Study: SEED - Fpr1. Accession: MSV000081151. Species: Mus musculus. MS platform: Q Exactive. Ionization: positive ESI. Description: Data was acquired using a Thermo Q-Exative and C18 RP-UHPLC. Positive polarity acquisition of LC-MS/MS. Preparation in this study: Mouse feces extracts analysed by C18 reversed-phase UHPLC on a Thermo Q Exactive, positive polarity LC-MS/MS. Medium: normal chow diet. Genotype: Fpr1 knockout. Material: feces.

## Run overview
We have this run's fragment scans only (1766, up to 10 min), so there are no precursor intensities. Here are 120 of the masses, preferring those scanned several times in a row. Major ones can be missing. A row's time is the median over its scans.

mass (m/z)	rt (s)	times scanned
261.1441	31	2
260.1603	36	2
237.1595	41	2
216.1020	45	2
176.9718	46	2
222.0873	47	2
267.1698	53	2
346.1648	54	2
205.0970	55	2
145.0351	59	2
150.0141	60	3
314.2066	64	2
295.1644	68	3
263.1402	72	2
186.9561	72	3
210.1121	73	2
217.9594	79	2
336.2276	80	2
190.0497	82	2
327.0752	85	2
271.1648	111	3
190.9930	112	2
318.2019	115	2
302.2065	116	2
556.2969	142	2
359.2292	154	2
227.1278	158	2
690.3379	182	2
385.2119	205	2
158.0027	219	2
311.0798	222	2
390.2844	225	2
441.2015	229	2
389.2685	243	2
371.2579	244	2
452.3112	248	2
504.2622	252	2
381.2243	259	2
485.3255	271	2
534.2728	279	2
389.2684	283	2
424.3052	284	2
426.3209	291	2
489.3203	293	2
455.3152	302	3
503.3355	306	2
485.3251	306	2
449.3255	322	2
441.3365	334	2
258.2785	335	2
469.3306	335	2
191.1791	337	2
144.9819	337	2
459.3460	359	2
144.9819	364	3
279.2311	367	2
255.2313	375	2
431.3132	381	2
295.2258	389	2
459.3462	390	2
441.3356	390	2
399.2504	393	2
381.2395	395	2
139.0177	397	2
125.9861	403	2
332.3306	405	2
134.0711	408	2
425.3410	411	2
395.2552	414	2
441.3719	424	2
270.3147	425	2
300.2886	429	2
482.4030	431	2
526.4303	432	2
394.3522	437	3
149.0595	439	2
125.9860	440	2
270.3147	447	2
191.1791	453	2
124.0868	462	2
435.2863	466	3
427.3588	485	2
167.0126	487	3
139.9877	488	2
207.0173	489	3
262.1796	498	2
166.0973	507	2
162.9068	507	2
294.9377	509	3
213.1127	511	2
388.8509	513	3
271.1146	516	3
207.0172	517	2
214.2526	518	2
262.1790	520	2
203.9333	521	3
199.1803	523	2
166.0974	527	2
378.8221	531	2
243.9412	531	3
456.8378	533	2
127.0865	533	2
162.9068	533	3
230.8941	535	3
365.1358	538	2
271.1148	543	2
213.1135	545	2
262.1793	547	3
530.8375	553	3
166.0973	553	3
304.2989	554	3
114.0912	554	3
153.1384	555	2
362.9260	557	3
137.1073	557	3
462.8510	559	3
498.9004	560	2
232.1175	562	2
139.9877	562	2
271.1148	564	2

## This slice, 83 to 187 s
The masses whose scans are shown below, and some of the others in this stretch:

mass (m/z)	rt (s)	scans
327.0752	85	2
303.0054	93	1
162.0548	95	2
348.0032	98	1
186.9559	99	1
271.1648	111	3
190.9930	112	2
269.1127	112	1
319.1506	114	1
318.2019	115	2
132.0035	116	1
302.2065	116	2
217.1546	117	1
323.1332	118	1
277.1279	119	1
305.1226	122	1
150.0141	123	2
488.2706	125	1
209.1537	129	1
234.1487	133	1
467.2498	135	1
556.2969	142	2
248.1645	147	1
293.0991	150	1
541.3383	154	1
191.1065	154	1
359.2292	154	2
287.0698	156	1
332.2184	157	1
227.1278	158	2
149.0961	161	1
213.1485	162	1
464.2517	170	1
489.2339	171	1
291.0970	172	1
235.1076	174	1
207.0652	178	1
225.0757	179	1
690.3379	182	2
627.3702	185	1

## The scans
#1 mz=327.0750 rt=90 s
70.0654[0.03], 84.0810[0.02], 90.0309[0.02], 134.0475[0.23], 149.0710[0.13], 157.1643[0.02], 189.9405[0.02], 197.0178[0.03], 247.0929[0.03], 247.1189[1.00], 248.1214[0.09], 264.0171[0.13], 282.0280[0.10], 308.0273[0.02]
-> Neutral losses: SO3 to 247.1189. Candidate ion formulas, none certain: C12H15N4O5S+, score 0.38. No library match.

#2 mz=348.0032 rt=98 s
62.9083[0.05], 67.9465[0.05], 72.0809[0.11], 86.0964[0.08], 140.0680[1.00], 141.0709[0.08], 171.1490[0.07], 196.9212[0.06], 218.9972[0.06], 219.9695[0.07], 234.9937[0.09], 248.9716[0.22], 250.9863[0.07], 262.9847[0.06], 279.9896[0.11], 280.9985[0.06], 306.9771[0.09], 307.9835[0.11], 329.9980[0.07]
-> Fragments with one fitting formula: 86.0964 C5H12N+, 72.0809 C4H10N+. Formula: undetermined. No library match.

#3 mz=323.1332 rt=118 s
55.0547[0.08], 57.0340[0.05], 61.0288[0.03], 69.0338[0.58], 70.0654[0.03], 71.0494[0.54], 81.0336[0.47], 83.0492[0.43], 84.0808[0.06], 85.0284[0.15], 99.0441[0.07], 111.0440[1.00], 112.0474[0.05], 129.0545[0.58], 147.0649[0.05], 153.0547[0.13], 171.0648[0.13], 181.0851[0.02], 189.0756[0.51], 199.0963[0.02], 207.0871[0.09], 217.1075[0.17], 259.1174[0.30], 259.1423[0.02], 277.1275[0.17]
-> Ion C13H23O9+, likely [M+H]+ of C13H22O9; structure open.
Fragment ions:
- 55.0547 C4H7+
- 57.0340 C3H5O+
- 69.0338 C4H5O+
- 71.0494 C4H7O+
- 81.0336 C5H5O+
- 83.0492 C5H7O+
- 85.0284 C4H5O2+
- 99.0441 C5H7O2+
- 111.0440 C6H7O2+
- 129.0545 C6H9O3+
- 147.0649 C6H11O4+
- 153.0547 C8H9O3+
- 171.0648 C8H11O4+
- 189.0756 C8H13O5+
- 207.0871 C8H15O6+
- 217.1075 C10H17O5+
- 259.1174 C12H19O6+ loss of CH2O2 + H2O
- 277.1275 C12H21O7+ loss of CH2O2

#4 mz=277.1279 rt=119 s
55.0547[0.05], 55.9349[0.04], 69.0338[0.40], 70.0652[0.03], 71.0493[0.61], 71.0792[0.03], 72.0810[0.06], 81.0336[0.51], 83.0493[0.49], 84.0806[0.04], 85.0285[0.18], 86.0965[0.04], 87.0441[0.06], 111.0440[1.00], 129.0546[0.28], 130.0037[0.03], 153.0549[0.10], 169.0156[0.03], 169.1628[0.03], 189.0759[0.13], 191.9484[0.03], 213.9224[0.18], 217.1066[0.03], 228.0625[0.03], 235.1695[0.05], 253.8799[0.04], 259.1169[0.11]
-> Ion formula C12H21O7+; adduct and structure open.
Fragment ions:
- 55.0547 C4H7+
- 69.0338 C4H5O+
- 71.0493 C4H7O+
- 81.0336 C5H5O+
- 83.0493 C5H7O+
- 85.0285 C4H5O2+
- 87.0441 C4H7O2+
- 111.0440 C6H7O2+
- 129.0546 C6H9O3+
- 189.0759 C8H13O5+ loss of C4H8O2
- 259.1169 C12H19O6+ loss of H2O

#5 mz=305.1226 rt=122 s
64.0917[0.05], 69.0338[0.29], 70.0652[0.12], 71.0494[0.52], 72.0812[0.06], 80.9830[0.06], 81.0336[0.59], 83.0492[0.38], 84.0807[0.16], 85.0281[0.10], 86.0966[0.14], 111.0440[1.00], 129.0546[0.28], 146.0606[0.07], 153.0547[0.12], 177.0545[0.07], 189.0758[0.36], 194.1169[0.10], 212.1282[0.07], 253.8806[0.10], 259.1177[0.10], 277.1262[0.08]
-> Elutes with scan 3, and the two masses fit one molecule, C13H22O9, as [M+H]+ there and [M+H-H2O]+ here. Going by this scan only: Fragments with one fitting formula: 153.0547 C8H9O3+, 129.0546 C6H9O3+, 111.0440 C6H7O2+, 86.0966 C5H12N+, 85.0281 C4H5O2+, 84.0807 C5H10N+, 83.0492 C5H7O+, 81.0336 C5H5O+, 72.0812 C4H10N+, 71.0494 C4H7O+, 70.0652 C4H8N+, 69.0338 C4H5O+. Possible markers: 84.0807 (lysine or pipecolate immonium). Formula: undetermined. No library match.

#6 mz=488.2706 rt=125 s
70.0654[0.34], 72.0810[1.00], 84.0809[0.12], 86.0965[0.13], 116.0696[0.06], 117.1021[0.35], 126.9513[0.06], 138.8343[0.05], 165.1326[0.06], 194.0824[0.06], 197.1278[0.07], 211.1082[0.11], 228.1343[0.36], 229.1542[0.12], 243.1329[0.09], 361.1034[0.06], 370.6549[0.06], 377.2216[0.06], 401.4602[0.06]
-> Ion C21H38N5O8+, likely [M+H]+ of C21H37N5O8; structure open.
Fragment ions:
- 70.0654 C4H8N+
- 72.0810 C4H10N+
- 84.0809 C5H10N+
- 86.0965 C5H12N+
- 117.1021 C5H13N2O+
- 197.1278 C10H17N2O2+
- 211.1082 C10H15N2O3+
- 228.1343 C10H18N3O3+
- 229.1542 C11H21N2O3+
- 243.1329 C11H19N2O4+
Chance of each structure for C21H37N5O8 [M+H]+:
- CC(C)CC(NC(=O)C(CCC(=O)O)NC(=O)C(CCC(N)=O)NC(=O)C(N)C(C)C)C(=O)O (in silico): 0.09
- CCC(C)C(NC(=O)C(CCC(=O)O)NC(=O)C(CCC(N)=O)NC(=O)C(N)C(C)C)C(=O)O (in silico): 0.04
- something else: 0.87

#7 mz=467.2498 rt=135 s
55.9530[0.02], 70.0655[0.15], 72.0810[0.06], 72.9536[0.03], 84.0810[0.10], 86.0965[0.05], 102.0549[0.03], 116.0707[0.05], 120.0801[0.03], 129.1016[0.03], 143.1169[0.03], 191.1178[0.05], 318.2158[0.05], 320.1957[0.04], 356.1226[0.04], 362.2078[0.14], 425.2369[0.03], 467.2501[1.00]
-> Ion C22H35N4O7+, likely [M+H]+ of C22H34N4O7; structure open. Likely class: Carboxylic acids and derivatives. This scan alone may not settle the call.
Fragment ions:
- 70.0655 C4H8N+
- 72.0810 C4H10N+
- 84.0810 C5H10N+
- 86.0965 C5H12N+
- 102.0549 C4H8NO2+
- 116.0707 C5H10NO2+
- 120.0801 C8H10N+
- 129.1016 C6H13N2O+
- 143.1169 C7H15N2O+
- 191.1178 C11H15N2O+
- 320.1957 C17H26N3O3+
- 362.2078 C19H28N3O4+
- 467.2501 C22H35N4O7+ precursor
Chance of each structure for C22H34N4O7 [M+H]+:
- CC(=O)NC(CCCCN=c1ccn(CCCCC(NC(C)=O)C(=O)O)c(C)c1O)C(=O)O: 0.22
- something else: 0.78

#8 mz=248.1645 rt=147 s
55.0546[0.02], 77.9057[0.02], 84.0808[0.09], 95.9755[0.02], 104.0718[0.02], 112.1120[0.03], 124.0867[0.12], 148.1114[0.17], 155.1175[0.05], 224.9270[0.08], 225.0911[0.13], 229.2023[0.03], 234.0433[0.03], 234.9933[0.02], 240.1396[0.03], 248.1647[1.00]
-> Ion formula C15H22NO2+; adduct and structure open. This scan alone may not settle the call.

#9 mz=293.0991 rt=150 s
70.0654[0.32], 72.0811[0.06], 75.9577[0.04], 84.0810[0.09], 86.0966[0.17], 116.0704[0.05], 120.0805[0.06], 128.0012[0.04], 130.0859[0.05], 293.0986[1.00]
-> Fragments with one fitting formula: 120.0805 C8H10N+, 116.0704 C5H10NO2+, 86.0966 C5H12N+, 84.0810 C5H10N+, 72.0811 C4H10N+, 70.0654 C4H8N+. Possible markers: 120.0805 (phenylalanine immonium), 86.0966 (leucine or isoleucine immonium), 84.0810 (lysine or pipecolate immonium). Formula: undetermined. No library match.

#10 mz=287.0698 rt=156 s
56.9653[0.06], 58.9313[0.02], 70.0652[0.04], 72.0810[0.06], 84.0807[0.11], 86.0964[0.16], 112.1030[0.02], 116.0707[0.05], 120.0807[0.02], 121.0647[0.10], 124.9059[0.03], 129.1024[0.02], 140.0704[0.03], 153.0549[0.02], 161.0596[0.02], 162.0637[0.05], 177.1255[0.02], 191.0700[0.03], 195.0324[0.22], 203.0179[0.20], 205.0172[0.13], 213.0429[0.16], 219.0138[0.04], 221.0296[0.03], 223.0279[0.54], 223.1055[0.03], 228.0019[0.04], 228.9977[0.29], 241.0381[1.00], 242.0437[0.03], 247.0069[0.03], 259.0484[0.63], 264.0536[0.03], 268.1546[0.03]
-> Fragments with one fitting formula: 121.0647 C8H9O+, 86.0964 C5H12N+, 84.0807 C5H10N+, 72.0810 C4H10N+. Possible markers: 86.0964 (leucine or isoleucine immonium). Formula: undetermined. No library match.

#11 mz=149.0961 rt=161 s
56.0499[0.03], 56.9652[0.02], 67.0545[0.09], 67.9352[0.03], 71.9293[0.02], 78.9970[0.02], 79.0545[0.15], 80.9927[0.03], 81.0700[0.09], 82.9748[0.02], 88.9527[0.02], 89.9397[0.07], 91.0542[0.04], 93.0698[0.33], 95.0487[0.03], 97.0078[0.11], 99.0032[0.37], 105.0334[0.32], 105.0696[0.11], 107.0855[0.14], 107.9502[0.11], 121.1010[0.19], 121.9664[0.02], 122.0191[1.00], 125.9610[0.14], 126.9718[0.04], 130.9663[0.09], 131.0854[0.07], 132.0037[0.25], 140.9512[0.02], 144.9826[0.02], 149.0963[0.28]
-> Ion formula C10H13O+; adduct and structure open.

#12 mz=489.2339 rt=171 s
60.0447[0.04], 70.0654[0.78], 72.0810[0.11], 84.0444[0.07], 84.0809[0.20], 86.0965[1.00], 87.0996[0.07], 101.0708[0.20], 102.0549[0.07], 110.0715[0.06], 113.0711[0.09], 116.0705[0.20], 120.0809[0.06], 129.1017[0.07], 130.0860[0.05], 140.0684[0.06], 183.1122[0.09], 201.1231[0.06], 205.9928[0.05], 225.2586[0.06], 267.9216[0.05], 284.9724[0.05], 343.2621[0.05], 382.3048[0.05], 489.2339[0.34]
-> Tentative composition C24H33N4O7+. Another ion of the same compound would help confirm this.
Fragment ions:
- 60.0447 C2H6NO+
- 70.0654 C4H8N+
- 72.0810 C4H10N+
- 84.0444 C4H6NO+
- 84.0809 C5H10N+
- 86.0965 C5H12N+
- 101.0708 C4H9N2O+
- 102.0549 C4H8NO2+
- 110.0715 C5H8N3+
- 113.0711 C5H9N2O+
- 116.0705 C5H10NO2+
- 120.0809 C8H10N+
- 129.1017 C6H13N2O+
- 130.0860 C6H12NO2+
- 183.1122 C9H15N2O2+
- 201.1231 C9H17N2O3+
- 489.2339 C24H33N4O7+ precursor

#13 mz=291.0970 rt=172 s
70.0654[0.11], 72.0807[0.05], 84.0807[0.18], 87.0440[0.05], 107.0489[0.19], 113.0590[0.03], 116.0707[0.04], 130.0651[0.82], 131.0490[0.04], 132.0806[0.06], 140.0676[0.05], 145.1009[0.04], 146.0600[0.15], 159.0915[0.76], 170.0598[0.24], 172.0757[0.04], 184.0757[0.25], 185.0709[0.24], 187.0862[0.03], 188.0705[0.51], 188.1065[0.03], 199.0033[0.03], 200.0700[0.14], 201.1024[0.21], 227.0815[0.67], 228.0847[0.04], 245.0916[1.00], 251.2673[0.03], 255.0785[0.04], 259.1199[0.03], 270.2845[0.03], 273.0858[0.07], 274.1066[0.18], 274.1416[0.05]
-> [M+H]+ of C14H14N2O5; best candidate, uncertain: Malonyltryptophan, O=C(O)CC(=O)NC(Cc1c[nH]c2ccccc12)C(=O)O. Likely class: Carboxylic acids and derivatives.
Fragment ions:
- 70.0654 C4H8N+
- 72.0807 C4H10N+
- 84.0807 C5H10N+
- 87.0440 C4H7O2+
- 107.0489 C7H7O+
- 116.0707 C5H10NO2+
- 130.0651 C9H8N+
- 132.0806 C9H10N+
- 146.0600 C9H8NO+
- 159.0915 C10H11N2+
- 170.0598 C11H8NO+
- 184.0757 C12H10NO+
- 185.0709 C11H9N2O+
- 188.0705 C11H10NO2+
- 200.0700 C12H10NO2+ loss of C2H5NO3
- 201.1024 C12H13N2O+ loss of C2H2O4
- 227.0815 C13H11N2O2+ loss of CH2O2 + H2O
- 245.0916 C13H13N2O3+ loss of CH2O2
- 273.0858 C14H13N2O4+ loss of H2O
Chance of each structure for C14H14N2O5 [M+H]+:
- Malonyltryptophan, O=C(O)CC(=O)NC(Cc1c[nH]c2ccccc12)C(=O)O: 0.66
- something else: 0.34

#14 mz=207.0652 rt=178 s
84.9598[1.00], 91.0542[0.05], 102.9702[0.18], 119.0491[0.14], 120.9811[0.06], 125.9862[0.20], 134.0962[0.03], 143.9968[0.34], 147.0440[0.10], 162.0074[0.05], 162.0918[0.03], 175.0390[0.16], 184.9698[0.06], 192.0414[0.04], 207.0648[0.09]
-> Likely calcium adduct ion: CaC5H15N2O4+.

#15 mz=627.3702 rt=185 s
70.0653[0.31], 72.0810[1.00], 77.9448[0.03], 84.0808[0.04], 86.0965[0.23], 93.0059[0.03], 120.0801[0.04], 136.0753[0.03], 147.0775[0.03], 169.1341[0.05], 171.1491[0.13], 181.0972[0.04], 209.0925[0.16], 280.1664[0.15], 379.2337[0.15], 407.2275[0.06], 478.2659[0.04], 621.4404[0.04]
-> Ion C29H51N6O9+, likely [M+H]+ of C29H50N6O9; structure open.
Fragment ions:
- 70.0653 C4H8N+
- 72.0810 C4H10N+
- 86.0965 C5H12N+
- 169.1341 C9H17N2O+
- 171.1491 C9H19N2O+
- 181.0972 C9H13N2O2+
- 209.0925 C10H13N2O3+
- 280.1664 C14H22N3O3+
- 478.2659 C23H36N5O6+
Chance of each structure for C29H50N6O9 [M+H]+:
- CC(C)CC(NC(=O)C(C)NC(=O)C(NC(=O)C(NC(=O)C1CCCN1C(=O)C(N)CCC(=O)O)C(C)C)C(C)C)C(=O)O (in silico): 0.12
- something else: 0.88

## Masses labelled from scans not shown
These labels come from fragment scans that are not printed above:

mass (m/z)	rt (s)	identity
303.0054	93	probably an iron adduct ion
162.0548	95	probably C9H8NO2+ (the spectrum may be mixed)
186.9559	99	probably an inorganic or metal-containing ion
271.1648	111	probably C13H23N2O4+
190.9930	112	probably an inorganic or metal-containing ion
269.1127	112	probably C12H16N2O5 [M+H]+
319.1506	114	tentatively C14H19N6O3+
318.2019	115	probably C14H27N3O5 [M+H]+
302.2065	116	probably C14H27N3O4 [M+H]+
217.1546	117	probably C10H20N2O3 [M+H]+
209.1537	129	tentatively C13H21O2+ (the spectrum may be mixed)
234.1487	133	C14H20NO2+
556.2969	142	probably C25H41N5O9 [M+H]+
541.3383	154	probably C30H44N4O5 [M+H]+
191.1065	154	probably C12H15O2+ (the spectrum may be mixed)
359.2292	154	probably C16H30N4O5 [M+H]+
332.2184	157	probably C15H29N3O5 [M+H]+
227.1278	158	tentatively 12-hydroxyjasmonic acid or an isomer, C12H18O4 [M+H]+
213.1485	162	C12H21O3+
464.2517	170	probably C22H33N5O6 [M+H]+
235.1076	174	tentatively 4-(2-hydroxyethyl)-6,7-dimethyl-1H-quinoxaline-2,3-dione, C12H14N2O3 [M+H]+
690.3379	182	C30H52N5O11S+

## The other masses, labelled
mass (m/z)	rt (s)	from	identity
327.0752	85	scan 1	unassigned
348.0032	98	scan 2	unassigned
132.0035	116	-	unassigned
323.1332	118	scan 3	probably C13H22O9 [M+H]+
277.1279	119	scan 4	C12H21O7+
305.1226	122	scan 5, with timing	probably [M+H-H2O]+ of the molecule that gives 323.1332 (C13H22O9)
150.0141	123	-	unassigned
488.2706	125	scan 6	probably C21H37N5O8 [M+H]+
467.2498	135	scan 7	probably C22H34N4O7 [M+H]+
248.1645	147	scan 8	probably C15H22NO2+
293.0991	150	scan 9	unassigned
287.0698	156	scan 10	unassigned
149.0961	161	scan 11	probably C10H13O+
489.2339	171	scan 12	tentatively C24H33N4O7+
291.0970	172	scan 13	tentatively Malonyltryptophan, C14H14N2O5 [M+H]+
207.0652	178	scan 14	probably a calcium adduct ion
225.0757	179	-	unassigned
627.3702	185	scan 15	probably C29H50N6O9 [M+H]+

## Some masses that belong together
- At 118 s, 2 masses probably come from one molecule, C13H22O9: 323.1332 [M+H]+ and 305.1226 [M+H-H2O]+.